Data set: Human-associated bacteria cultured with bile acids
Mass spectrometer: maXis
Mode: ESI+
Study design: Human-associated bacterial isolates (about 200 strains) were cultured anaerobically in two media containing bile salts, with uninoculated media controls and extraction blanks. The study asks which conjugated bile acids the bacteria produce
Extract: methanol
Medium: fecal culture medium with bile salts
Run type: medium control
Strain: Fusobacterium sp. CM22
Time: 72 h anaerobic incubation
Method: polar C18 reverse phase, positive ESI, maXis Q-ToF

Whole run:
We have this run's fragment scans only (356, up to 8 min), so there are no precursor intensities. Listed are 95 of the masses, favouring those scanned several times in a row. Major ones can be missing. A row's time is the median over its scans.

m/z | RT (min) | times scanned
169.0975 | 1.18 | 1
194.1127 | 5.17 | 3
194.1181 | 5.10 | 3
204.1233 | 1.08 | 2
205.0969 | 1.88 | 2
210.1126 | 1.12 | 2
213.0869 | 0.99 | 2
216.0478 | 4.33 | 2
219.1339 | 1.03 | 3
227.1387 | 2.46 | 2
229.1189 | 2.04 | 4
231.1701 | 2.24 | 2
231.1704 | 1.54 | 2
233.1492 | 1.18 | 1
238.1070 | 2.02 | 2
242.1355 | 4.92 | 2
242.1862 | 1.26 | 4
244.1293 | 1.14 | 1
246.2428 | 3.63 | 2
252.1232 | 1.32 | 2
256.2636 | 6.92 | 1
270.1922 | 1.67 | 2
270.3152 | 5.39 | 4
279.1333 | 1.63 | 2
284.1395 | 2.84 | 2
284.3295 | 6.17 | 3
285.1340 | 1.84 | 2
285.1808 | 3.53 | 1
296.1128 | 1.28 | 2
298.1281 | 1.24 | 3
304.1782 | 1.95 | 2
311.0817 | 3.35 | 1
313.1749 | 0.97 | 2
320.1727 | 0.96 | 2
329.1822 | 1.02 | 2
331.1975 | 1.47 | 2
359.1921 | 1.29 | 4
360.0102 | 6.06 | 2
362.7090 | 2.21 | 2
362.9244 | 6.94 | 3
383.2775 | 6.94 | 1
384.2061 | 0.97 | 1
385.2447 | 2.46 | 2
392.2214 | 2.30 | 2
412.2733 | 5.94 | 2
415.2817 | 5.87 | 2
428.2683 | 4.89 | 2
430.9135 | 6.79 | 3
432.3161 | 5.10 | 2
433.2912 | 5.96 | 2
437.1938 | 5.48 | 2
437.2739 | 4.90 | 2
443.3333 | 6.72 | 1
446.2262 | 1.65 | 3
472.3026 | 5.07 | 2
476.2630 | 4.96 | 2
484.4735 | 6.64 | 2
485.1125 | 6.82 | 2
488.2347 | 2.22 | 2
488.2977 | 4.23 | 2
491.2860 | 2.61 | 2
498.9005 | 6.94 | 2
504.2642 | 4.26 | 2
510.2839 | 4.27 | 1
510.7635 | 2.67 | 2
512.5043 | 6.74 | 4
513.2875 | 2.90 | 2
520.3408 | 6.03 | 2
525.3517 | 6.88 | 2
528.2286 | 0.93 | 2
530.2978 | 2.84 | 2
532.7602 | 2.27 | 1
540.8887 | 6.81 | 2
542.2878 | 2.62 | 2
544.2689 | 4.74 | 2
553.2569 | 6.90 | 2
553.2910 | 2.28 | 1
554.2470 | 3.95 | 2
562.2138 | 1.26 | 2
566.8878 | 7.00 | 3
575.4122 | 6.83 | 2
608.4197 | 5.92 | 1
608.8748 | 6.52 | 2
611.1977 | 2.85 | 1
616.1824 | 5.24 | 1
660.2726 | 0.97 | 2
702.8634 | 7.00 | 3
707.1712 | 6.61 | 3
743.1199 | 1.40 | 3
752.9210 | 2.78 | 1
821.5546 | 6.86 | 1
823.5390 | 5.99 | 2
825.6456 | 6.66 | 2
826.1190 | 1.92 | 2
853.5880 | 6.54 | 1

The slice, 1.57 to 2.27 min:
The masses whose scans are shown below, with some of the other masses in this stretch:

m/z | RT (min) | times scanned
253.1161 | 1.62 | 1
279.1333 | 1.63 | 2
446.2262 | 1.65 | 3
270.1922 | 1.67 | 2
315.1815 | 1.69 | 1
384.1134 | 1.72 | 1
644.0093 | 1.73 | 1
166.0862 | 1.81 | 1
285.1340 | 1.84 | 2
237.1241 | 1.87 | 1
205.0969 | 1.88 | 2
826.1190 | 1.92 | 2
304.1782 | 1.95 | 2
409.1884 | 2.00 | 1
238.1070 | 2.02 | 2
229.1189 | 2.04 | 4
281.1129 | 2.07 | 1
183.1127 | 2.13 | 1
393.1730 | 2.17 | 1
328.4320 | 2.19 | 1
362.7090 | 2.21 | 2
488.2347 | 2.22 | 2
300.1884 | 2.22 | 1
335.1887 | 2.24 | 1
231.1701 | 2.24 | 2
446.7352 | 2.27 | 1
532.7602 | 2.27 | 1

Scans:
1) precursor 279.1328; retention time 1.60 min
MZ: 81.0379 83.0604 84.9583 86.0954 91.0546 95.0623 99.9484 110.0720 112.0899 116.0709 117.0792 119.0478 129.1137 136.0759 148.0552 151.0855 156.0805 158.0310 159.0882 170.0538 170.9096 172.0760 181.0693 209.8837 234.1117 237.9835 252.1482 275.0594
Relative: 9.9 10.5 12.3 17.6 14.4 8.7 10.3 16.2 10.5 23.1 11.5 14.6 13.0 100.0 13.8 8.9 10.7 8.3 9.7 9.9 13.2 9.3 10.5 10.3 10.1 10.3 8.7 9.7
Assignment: Ion C14H19N2O4+, likely [M+H]+ of C14H18N2O4; structure open. Class: Carboxylic acids and derivatives. This scan alone may not settle the call.
Fragment ions: 234.1117 C13H16NO3+; 172.0760 C11H10NO+; 156.0805 C11H10N+; 136.0759 C8H10NO+; 116.0709 C5H10NO2+; 91.0546 C7H7+; 86.0954 C5H12N+; 83.0604 C4H7N2+

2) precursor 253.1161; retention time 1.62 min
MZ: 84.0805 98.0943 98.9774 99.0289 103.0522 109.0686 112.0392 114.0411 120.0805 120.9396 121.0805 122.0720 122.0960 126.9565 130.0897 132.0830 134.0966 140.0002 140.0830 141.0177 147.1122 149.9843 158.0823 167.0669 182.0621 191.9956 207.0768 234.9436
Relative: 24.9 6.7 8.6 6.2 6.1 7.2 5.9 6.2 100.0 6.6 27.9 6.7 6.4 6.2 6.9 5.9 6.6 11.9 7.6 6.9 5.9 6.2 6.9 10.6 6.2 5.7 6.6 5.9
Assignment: Fragments with one fitting formula: 147.1122 C6H15N2O2+, 122.0960 C8H12N+, 120.0805 C8H10N+, 112.0392 C5H6NO2+, 84.0805 C5H10N+. Commonly read as 120.0805 (phenylalanine immonium), 84.0805 (lysine or pipecolate immonium), though other structures fit.

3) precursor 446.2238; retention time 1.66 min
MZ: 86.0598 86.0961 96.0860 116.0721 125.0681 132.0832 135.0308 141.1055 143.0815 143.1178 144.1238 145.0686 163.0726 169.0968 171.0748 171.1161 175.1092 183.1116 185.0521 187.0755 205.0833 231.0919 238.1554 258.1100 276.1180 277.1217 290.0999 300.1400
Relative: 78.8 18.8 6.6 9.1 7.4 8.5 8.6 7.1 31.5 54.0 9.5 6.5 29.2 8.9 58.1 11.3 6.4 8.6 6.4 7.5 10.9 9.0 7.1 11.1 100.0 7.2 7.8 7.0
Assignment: Ion C18H32N5O8+, likely [M+H]+ of C18H31N5O8; structure open.
Fragment ions: 300.1400 C9H22N3O8+; 276.1180 C10H18N3O6+; 238.1554 C12H20N3O2+; 231.0919 C16H11N2+; 187.0755 C12H11O2+; 171.1161 C13H15+; 171.0748 C5H9N5O2+•; 169.0968 C8H13N2O2+; 143.1178 C7H15N2O+; 143.0815 C6H11N2O2+; 135.0308 C5H3N4O+; 86.0961 C5H12N+; 86.0598 C4H8NO+

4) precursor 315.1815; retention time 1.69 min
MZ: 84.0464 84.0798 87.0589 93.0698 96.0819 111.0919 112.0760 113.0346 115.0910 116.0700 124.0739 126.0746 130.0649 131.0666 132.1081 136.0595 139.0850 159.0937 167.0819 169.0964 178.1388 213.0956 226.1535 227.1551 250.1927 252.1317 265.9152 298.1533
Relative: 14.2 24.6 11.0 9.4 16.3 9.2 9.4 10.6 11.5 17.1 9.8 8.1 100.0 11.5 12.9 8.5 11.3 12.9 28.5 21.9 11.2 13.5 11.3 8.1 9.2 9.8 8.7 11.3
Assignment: Ion formula probably C17H23N4O2+.
Fragment ions: 298.1533 C17H20N3O2+; 227.1551 C15H19N2+; 169.0964 C8H13N2O2+; 167.0819 C8H11N2O2+; 130.0649 C9H8N+; 116.0700 C5H10NO2+; 113.0346 C4H5N2O2+; 112.0760 C6H10NO+; 111.0919 C6H11N2+; 93.0698 C7H9+

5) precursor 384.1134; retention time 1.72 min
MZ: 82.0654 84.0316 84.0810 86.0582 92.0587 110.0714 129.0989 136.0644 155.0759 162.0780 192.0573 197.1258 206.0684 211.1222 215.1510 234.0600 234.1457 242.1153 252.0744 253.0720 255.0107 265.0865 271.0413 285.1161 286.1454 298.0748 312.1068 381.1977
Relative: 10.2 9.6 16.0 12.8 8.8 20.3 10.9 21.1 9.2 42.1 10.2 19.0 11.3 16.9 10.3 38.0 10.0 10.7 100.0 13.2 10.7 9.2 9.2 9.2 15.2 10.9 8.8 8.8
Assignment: [M+H]+ of C14H17N5O8; a weak lead is S-N6-succinyladenosine, O=C(O)CC(Nc1ncnc2c1ncn2C1OC(CO)C(O)C1O)C(=O)O or something close to it.
Fragment ions: 255.0107 C8H5N3O7+•; 252.0744 C11H12N2O5+•; 234.0600 C8H12NO7+; 162.0780 C7H8N5+; 110.0714 C5H8N3+; 84.0810 C5H10N+; 82.0654 C5H8N+
Structure candidates for C14H17N5O8 [M+H]+, most likely first: S-N6-succinyladenosine, O=C(O)CC(Nc1ncnc2c1ncn2C1OC(CO)C(O)C1O)C(=O)O (0.45); something else (0.55)

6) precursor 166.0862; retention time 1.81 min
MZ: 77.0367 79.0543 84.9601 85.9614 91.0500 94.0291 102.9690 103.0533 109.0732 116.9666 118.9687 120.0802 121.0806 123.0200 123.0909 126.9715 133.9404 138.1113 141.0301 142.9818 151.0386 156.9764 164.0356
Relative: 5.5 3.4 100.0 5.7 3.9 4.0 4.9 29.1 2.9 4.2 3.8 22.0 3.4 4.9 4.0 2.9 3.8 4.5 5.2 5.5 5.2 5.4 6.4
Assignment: Ion formula C9H12NO2+; adduct and structure open. This scan alone may not settle the call. Much of the strong signal is not assigned to this ion.

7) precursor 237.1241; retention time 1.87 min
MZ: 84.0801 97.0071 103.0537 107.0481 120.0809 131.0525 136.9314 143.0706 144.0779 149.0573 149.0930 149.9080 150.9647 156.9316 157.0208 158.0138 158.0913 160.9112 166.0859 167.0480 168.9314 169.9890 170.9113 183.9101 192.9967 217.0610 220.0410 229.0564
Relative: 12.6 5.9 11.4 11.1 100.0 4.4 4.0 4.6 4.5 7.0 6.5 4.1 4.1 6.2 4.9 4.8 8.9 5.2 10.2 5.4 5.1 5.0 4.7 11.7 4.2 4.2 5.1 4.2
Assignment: Ion C12H17N2O3+, likely [M+H]+ of C12H16N2O3; structure open.
Fragment ions: 166.0859 C9H12NO2+; 149.0930 C5H13N2O3+; 143.0706 C7H11O3+; 120.0809 C8H10N+; 103.0537 C8H7+; 84.0801 C5H10N+
Structure candidates for C12H16N2O3 [M+H]+, most likely first: Ala-phe, CC(N)C(=O)NC(Cc1ccccc1)C(=O)O (0.20); beta-Ala-Phe, NCCC(=O)NC(Cc1ccccc1)C(=O)O (0.18); something else (0.62)

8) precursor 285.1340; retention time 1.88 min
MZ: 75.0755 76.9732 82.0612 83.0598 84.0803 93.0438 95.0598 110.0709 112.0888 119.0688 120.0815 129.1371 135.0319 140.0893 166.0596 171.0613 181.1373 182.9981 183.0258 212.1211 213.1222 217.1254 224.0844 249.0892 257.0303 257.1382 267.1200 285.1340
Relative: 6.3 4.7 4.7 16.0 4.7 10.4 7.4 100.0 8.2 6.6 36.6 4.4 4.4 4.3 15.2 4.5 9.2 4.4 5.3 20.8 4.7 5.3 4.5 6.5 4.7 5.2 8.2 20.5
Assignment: Ion C15H17N4O2+, likely [M+H]+ of C15H16N4O2; structure open. This scan alone may not settle the call.
Fragment ions: 285.1340 precursor; 257.1382 C14H17N4O+; 120.0815 C8H10N+; 110.0709 C5H8N3+; 95.0598 C5H7N2+; 93.0438 C5H5N2+; 84.0803 C5H10N+; 83.0598 C4H7N2+

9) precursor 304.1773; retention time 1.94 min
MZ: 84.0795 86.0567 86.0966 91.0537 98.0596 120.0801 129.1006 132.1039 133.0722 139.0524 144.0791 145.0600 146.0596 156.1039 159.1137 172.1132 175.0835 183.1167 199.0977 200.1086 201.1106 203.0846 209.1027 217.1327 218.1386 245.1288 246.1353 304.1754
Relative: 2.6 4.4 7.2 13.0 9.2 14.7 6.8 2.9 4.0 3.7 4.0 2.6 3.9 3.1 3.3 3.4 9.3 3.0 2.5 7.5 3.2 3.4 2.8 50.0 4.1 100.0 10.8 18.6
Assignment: [M+H]+ of C15H21N5O2; probably N=C(N)NCCCC1NC(=O)C(Cc2ccccc2)NC1=O or a near isomer.
Fragment ions: 304.1754 precursor; 246.1353 C12H16N5O+; 245.1288 C14H17N2O2+; 217.1327 C13H17N2O+; 120.0801 C8H10N+; 98.0596 C5H8NO+; 91.0537 C7H7+; 86.0966 C5H12N+

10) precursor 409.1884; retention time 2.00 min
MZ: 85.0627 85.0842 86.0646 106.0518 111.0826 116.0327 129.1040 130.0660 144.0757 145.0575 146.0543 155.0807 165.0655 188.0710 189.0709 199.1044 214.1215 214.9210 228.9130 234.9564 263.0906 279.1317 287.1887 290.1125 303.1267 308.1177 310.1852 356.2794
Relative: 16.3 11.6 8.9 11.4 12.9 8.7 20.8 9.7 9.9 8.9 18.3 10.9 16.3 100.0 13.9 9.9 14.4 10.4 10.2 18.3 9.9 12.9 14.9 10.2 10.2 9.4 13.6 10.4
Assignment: Ion C22H25N4O4+, likely [M+H]+ of C22H24N4O4; structure open. This scan alone may not settle the call.
Fragment ions: 308.1177 C21H14N3+; 303.1267 C20H17NO2+•; 290.1125 C14H16N3O4+; 189.0709 C15H9+; 188.0710 C11H10NO2+; 165.0655 C8H9N2O2+; 155.0807 C7H11N2O2+; 130.0660 C9H8N+; 106.0518 C6H6N2+•

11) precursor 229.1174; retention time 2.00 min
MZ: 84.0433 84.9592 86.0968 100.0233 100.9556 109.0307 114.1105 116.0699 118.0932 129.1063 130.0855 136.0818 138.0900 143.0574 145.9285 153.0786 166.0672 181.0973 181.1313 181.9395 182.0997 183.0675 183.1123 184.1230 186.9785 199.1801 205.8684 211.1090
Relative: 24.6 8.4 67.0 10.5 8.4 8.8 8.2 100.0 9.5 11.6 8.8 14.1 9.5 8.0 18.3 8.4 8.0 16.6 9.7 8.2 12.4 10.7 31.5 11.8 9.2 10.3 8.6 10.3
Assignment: Ion C10H17N2O4+, likely [M+H]+ of C10H16N2O4; structure open. This scan alone may not settle the call.
Fragment ions: 211.1090 C10H15N2O3+; 183.1123 C9H15N2O2+; 181.0973 C9H13N2O2+; 130.0855 C6H12NO2+; 116.0699 C5H10NO2+; 86.0968 C5H12N+

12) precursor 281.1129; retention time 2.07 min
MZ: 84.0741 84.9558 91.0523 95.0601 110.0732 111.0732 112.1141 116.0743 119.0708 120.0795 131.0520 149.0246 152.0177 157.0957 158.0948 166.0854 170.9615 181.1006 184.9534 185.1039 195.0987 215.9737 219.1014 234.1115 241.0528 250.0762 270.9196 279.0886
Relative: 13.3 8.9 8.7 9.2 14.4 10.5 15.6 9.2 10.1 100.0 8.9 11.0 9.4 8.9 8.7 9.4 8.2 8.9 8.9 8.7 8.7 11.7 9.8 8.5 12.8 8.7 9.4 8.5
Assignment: Ion formula probably C13H17N2O5+.

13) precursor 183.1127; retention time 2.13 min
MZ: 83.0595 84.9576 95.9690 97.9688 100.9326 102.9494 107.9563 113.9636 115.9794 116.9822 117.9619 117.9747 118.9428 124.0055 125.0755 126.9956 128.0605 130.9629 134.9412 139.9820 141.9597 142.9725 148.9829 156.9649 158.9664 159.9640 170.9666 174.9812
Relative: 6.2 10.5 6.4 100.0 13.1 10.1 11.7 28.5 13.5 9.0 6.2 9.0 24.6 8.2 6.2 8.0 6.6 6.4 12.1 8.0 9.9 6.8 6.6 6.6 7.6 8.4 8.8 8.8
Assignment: Ion formula probably C9H15N2O2+. Much of the strong signal is not assigned to this ion.

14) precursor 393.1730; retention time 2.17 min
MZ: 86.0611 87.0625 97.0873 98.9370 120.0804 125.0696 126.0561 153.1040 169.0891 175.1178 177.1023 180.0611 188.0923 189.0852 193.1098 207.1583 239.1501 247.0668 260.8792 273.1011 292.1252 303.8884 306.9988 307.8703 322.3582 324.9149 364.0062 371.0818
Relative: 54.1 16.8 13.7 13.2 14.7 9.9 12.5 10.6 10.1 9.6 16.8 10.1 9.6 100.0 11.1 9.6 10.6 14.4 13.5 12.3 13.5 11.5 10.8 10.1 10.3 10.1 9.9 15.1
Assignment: Ion formula probably C19H23F2N4O3+.

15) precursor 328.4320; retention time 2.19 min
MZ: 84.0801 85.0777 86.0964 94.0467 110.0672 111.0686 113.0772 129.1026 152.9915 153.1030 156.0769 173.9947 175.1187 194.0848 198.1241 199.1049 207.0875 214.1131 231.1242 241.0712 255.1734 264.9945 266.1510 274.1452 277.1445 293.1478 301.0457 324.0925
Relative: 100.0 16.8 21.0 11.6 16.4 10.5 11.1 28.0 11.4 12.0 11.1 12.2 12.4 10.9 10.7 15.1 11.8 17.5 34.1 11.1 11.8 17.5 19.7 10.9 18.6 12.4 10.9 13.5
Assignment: Fragments with one fitting formula: 86.0964 C5H12N+, 84.0801 C5H10N+. Commonly read as 86.0964 (leucine or isoleucine immonium), 84.0801 (lysine or pipecolate immonium), though other structures fit.

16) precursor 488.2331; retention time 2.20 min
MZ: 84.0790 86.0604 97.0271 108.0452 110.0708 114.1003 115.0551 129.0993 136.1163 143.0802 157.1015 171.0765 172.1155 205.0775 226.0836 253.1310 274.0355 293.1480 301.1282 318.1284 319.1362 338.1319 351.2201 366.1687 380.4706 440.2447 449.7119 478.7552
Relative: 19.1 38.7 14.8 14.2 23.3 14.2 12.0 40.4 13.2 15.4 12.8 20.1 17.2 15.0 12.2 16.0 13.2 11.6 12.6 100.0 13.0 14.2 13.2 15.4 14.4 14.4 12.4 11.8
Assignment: [M+H]+ of C24H33N5O4S; probably Cc1ncsc1-c1ccc(CNC(=O)C2CC(O)CN2C(=O)C(NC(=O)CN)C(C)(C)C)cc1 or a near isomer.
Fragment ions: 366.1687 C22H24NO4+; 351.2201 C18H31N4OS+; 338.1319 C19H20N3OS+; 319.1362 C18H23O3S+; 301.1282 C15H17N4O3+; 226.0836 C12H10N4O+•; 172.1155 C9H18NS+; 171.0765 C7H11N2O3+; 157.1015 C12H13+; 115.0551 C9H7+; 110.0708 C5H8N3+; 108.0452 C6H6NO+; 97.0271 C3H3N3O+•; 86.0604 C4H8NO+

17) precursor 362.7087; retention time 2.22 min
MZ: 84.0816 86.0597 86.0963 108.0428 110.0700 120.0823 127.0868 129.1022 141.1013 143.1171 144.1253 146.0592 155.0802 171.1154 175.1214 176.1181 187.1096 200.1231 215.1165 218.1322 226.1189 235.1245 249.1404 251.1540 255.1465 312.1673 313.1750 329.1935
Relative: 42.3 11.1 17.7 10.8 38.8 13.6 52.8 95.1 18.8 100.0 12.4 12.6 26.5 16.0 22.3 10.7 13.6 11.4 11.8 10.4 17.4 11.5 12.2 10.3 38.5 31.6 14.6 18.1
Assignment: Fragments with one fitting formula: 127.0868 C6H11N2O+, 86.0963 C5H12N+, 86.0597 C4H8NO+, 84.0816 C5H10N+. Commonly read as 86.0963 (leucine or isoleucine immonium), 84.0816 (lysine or pipecolate immonium), though other structures fit.

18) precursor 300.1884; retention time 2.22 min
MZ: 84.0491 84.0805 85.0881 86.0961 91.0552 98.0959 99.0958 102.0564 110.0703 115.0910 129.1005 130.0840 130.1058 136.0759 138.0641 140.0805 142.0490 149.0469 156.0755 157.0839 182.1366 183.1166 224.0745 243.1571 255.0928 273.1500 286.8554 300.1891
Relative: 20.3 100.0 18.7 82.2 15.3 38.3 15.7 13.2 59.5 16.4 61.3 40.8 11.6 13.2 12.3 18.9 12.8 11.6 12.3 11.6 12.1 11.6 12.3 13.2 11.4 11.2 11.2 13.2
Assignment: Fragments with one fitting formula: 98.0959 C6H12N+, 86.0961 C5H12N+, 84.0805 C5H10N+. Commonly read as 86.0961 (leucine or isoleucine immonium), 84.0805 (lysine or pipecolate immonium), though other structures fit.

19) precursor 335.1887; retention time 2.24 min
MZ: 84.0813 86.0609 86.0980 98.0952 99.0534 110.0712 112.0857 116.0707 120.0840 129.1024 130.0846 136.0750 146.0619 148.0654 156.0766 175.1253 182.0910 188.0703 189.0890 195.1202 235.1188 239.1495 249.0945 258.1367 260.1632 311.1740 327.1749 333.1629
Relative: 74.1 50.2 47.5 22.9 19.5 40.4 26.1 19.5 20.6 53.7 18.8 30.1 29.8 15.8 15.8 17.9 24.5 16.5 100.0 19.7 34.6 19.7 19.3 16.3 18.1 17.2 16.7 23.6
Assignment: Fragments with one fitting formula: 129.1024 C6H13N2O+, 116.0707 C5H10NO2+, 86.0609 C4H8NO+, 84.0813 C5H10N+. Commonly read as 84.0813 (lysine or pipecolate immonium), though other structures fit.

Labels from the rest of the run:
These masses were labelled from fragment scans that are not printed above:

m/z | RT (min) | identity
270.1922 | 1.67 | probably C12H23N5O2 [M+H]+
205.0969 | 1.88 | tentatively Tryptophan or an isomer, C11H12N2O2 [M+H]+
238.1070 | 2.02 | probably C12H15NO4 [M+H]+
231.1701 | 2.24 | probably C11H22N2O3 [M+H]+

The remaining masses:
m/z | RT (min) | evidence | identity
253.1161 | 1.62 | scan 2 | unlabelled
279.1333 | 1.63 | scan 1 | probably C14H18N2O4 [M+H]+
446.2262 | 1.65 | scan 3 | probably C18H31N5O8 [M+H]+
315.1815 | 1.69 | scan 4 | tentatively C17H23N4O2+
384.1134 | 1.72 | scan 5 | tentatively S-N6-succinyladenosine or an isomer, C14H17N5O8 [M+H]+
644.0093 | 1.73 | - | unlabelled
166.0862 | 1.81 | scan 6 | probably C9H12NO2+ (the spectrum may be mixed)
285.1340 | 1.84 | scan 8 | probably C15H16N4O2 [M+H]+
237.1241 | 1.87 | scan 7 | probably C12H16N2O3 [M+H]+
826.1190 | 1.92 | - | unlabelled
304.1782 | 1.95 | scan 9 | likely N=C(N)NCCCC1NC(=O)C(Cc2ccccc2)NC1=O or an isomer, C15H21N5O2 [M+H]+
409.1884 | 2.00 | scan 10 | probably C22H24N4O4 [M+H]+
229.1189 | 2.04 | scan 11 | probably C10H16N2O4 [M+H]+
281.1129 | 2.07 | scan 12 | tentatively C13H17N2O5+
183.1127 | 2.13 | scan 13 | tentatively C9H15N2O2+ (the spectrum may be mixed)
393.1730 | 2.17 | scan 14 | tentatively C19H23F2N4O3+
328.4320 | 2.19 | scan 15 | unlabelled
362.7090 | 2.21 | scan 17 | unlabelled
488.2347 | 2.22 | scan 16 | likely Cc1ncsc1-c1ccc(CNC(=O)C2CC(O)CN2C(=O)C(NC(=O)CN)C(C)(C)C)cc1 or an isomer, C24H33N5O4S [M+H]+
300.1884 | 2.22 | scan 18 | unlabelled
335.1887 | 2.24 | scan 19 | unlabelled
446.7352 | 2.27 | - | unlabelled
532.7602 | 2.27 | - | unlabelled